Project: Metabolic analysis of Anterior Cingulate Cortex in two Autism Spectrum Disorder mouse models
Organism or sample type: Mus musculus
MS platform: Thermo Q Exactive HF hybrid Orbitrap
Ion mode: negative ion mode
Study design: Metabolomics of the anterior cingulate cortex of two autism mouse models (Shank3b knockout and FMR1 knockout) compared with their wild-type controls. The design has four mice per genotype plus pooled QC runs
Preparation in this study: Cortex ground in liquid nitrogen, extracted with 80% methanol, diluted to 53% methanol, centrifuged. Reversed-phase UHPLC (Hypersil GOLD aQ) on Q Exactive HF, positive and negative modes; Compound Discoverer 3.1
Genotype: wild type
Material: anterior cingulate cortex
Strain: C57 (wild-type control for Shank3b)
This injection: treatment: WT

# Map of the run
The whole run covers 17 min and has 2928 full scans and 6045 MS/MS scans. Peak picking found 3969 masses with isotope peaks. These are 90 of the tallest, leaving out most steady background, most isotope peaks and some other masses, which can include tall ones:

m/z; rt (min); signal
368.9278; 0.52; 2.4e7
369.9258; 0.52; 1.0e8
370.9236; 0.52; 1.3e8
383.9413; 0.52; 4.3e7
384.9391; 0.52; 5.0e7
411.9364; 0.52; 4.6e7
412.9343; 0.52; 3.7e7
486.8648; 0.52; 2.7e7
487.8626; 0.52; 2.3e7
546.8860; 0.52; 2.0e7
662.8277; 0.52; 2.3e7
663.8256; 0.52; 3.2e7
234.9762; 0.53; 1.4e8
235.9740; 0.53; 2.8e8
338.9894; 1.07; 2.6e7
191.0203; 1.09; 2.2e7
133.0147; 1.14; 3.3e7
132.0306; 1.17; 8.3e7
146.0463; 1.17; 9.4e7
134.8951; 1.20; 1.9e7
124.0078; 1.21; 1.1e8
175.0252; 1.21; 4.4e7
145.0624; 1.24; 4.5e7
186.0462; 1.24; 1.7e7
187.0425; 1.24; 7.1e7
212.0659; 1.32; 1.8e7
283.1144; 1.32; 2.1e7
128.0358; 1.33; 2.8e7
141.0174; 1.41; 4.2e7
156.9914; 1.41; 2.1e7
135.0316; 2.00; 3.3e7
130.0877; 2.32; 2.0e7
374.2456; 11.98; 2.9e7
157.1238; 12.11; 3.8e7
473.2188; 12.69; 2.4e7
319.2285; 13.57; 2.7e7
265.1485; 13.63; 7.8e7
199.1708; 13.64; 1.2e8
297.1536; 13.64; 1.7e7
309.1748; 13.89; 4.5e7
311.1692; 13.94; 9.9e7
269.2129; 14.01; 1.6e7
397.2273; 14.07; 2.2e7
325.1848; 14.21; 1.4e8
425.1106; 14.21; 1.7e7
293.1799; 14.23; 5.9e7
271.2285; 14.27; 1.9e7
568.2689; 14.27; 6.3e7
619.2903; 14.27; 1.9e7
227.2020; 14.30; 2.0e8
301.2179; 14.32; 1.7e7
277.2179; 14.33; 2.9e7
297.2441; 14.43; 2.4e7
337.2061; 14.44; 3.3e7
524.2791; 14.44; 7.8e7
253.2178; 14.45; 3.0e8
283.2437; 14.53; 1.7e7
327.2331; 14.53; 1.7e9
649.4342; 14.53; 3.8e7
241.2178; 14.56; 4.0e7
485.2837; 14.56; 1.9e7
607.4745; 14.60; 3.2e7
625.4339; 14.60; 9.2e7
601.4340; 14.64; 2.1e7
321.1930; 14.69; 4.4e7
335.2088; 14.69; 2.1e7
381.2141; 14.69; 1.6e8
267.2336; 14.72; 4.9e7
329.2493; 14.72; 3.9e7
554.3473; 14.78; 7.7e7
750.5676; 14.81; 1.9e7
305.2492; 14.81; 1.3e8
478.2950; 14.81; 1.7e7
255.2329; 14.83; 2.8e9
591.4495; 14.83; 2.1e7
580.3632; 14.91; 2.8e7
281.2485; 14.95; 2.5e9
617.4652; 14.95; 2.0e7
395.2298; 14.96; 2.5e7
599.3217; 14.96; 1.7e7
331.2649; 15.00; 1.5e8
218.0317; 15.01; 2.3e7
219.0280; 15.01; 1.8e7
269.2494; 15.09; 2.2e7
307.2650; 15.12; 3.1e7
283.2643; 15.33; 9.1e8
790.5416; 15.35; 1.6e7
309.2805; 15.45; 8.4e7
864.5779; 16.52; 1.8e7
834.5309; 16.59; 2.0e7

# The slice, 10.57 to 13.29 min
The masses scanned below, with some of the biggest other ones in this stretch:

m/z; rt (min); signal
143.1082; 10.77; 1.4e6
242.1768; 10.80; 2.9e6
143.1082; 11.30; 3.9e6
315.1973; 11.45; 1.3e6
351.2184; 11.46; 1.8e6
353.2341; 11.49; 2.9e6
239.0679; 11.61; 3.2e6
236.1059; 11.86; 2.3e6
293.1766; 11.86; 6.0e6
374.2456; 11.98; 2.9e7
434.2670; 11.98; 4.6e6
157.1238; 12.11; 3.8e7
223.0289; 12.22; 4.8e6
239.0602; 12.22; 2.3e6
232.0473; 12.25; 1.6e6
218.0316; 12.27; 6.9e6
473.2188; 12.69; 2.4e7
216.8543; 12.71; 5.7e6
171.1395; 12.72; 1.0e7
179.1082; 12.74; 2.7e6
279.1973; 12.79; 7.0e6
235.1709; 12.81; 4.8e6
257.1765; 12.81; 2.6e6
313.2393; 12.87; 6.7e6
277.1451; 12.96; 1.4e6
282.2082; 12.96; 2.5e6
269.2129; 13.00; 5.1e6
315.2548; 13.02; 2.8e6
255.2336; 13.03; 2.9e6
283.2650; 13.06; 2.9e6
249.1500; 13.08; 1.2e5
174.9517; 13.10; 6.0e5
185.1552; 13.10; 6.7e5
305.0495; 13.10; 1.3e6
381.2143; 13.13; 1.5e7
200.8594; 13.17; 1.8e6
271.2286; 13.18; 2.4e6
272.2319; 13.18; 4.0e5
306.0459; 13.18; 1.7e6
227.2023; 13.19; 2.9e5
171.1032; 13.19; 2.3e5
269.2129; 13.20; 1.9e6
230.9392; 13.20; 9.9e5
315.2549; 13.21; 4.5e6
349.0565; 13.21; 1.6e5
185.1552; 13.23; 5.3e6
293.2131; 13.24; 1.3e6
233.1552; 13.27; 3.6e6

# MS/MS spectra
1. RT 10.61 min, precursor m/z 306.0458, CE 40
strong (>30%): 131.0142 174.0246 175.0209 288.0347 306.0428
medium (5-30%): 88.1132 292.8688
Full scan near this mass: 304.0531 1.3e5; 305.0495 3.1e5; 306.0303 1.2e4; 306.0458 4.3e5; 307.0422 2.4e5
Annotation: Precursor loses H2O to 288.0347. Candidate ion formulas, none certain: C14H10ClFN3O2-, score 0.39. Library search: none.

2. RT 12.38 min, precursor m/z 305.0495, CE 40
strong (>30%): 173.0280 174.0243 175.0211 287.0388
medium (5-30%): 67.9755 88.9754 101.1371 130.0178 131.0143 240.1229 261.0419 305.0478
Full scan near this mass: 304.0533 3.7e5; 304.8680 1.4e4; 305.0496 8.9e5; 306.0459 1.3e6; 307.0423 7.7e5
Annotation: Precursor loses H2O to 287.0388. Candidate ion formulas, none certain: C18H10ClN2O-, score 0.70. Top candidate: [M-H]- of C18H11ClN2O. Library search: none.

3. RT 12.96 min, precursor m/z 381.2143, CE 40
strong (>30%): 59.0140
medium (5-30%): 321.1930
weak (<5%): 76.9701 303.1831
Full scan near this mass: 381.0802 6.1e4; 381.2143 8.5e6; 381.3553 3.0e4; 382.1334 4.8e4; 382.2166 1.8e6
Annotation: Precursor loses C2H4O2 to 321.1930. Candidate ion formulas, none certain: C17H33O9-, score 0.90. Assuming C17H33O9-: fragment formulas: 321.1930 C15H29O7-, 59.0140 C2H3O2-. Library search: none.

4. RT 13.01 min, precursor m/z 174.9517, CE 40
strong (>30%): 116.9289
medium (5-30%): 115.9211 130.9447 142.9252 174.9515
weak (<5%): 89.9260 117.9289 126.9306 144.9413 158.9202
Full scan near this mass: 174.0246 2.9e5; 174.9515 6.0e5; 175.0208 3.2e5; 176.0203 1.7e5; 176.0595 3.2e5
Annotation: Reads as inorganic or metal-containing ion.

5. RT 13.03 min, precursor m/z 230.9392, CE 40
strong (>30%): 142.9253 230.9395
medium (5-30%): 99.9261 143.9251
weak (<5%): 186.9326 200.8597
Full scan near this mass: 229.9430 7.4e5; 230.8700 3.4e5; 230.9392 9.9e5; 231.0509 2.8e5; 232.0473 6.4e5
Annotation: Reads as inorganic or metal-containing ion.

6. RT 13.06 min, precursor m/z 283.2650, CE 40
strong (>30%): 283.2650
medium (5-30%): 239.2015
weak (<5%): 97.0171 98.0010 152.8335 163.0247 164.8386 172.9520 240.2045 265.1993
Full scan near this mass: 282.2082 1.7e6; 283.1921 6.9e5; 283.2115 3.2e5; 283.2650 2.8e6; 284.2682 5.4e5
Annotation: Ion formula C18H35O2-; adduct and structure open. This scan alone may not settle the call.

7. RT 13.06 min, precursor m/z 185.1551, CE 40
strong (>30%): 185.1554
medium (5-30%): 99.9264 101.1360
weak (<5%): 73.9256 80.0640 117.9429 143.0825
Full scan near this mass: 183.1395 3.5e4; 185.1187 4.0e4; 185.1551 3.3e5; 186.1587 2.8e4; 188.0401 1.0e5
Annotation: Ion formula C11H21O2-; adduct and structure open.

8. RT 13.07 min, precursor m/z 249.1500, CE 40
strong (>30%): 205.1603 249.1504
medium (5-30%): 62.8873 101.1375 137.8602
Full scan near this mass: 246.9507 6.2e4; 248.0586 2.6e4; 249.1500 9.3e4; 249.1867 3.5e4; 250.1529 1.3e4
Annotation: Ion formula C15H21O3-; adduct and structure open.
Fragment ions: 205.1603 C14H21O- (loss of CO2) | 249.1504 C15H21O3- (precursor)
Chance of each structure for C15H22O3 [M-H]-: 12% 3,5-Di-Tert-Butyl-4-Hydroxybenzoic Acid, CC(C)(C)c1cc(C(=O)O)cc(C(C)(C)C)c1O | 88% other

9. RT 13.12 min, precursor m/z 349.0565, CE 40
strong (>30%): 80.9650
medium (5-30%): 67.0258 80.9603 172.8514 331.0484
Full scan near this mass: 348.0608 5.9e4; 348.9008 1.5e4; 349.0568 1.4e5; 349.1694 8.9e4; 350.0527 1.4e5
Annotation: Reads as inorganic or metal-containing ion.

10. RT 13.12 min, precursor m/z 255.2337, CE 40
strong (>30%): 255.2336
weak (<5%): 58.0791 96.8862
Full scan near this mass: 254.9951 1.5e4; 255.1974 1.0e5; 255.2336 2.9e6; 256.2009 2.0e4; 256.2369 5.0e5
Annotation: Best ion formula, uncertain: C16H31O2-. This scan alone may not settle the call.
Chance of each structure for C16H32O2 [M-H]-: 28% Palmitic acid, CCCCCCCCCCCCCCCC(=O)O | 72% other

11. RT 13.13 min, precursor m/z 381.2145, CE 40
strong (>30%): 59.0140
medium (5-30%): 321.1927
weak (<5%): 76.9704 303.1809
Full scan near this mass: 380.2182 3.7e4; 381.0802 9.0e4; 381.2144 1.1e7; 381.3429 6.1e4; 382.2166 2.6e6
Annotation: Precursor loses C2H4O2 to 321.1927. Candidate ion formulas, none certain: C17H33O9-, score 0.59. Assuming C17H33O9-: fragment formulas: 321.1927 C15H29O7-, 59.0140 C2H3O2-. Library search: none.

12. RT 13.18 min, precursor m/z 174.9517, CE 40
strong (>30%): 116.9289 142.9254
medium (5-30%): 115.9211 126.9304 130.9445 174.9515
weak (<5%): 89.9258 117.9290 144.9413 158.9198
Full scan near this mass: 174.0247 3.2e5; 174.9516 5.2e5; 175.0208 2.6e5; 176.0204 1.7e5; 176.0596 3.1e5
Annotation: Reads as inorganic or metal-containing ion.

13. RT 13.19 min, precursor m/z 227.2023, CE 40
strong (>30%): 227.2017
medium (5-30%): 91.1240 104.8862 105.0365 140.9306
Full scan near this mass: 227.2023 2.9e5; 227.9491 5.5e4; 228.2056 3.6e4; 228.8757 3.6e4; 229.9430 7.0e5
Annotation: Ion formula C14H27O2-; adduct and structure open.

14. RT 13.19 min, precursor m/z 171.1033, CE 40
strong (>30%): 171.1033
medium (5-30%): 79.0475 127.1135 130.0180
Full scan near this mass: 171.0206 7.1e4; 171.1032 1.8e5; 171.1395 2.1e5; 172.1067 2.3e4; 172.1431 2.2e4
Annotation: Best ion formula, uncertain: C9H15O3-. The spectrum may be mixed.

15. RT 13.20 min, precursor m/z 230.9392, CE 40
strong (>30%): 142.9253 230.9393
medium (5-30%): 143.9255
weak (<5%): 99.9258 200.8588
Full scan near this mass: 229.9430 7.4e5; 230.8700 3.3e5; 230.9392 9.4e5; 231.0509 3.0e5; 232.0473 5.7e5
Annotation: Reads as inorganic or metal-containing ion.

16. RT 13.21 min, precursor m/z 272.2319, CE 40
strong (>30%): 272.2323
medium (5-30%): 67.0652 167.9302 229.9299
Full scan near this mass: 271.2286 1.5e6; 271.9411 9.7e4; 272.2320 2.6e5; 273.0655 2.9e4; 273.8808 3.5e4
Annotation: Ion formula C16H31O3-; adduct and structure open. The selected precursor is its M+1 isotope peak.

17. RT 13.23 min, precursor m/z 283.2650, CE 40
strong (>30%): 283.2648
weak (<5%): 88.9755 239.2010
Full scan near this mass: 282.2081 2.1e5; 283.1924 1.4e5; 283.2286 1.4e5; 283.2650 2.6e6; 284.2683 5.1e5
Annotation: Ion formula C18H35O2-; adduct and structure open. This scan alone may not settle the call.

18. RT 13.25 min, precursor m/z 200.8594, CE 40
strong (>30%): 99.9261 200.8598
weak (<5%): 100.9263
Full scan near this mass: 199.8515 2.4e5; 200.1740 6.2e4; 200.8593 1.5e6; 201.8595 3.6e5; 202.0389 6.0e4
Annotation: Reads as inorganic or metal-containing ion. This scan alone may not settle the call.

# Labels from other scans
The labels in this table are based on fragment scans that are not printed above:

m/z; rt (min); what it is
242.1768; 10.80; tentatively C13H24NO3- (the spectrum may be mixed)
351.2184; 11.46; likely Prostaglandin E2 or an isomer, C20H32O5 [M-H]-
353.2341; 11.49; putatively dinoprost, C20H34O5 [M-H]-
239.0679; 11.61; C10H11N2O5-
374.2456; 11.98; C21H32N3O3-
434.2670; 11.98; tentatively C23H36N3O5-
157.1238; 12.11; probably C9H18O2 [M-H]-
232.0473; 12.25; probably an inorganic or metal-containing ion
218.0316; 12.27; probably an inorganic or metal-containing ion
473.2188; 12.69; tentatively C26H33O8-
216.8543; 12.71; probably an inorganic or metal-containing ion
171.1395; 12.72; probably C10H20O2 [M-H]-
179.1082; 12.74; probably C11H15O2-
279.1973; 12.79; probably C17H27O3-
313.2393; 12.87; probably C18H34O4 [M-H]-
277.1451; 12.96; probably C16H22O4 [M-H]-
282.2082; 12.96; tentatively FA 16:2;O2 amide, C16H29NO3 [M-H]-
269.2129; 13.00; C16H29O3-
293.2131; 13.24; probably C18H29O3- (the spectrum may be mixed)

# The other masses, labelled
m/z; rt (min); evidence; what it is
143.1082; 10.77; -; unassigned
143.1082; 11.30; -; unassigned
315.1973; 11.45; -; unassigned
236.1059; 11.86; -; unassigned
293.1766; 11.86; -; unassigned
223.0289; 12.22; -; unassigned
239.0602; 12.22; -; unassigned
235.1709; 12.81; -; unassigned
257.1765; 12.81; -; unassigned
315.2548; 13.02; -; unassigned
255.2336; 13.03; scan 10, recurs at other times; tentatively C16H31O2- (perhaps background, or a peak's tail)
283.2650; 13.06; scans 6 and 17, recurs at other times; probably C18H35O2- (perhaps background, or a peak's tail)
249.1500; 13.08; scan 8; C15H21O3-
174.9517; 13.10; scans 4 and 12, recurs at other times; probably an inorganic or metal-containing ion (perhaps background, or a peak's tail)
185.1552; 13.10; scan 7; probably C11H21O2-
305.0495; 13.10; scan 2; unassigned
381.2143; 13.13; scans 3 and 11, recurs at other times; unassigned (perhaps background, or a peak's tail)
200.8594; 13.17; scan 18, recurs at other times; probably an inorganic or metal-containing ion (perhaps background, or a peak's tail)
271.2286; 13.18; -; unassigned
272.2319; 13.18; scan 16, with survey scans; probably an isotope peak of 271.2286
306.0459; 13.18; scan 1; unassigned
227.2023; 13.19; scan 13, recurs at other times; probably C14H27O2- (perhaps background, or a peak's tail)
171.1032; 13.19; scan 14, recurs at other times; tentatively C9H15O3- (the spectrum may be mixed) (perhaps background, or a peak's tail)
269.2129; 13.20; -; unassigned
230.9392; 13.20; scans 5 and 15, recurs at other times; probably an inorganic or metal-containing ion (perhaps background, or a peak's tail)
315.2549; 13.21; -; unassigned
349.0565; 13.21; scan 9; probably an inorganic or metal-containing ion
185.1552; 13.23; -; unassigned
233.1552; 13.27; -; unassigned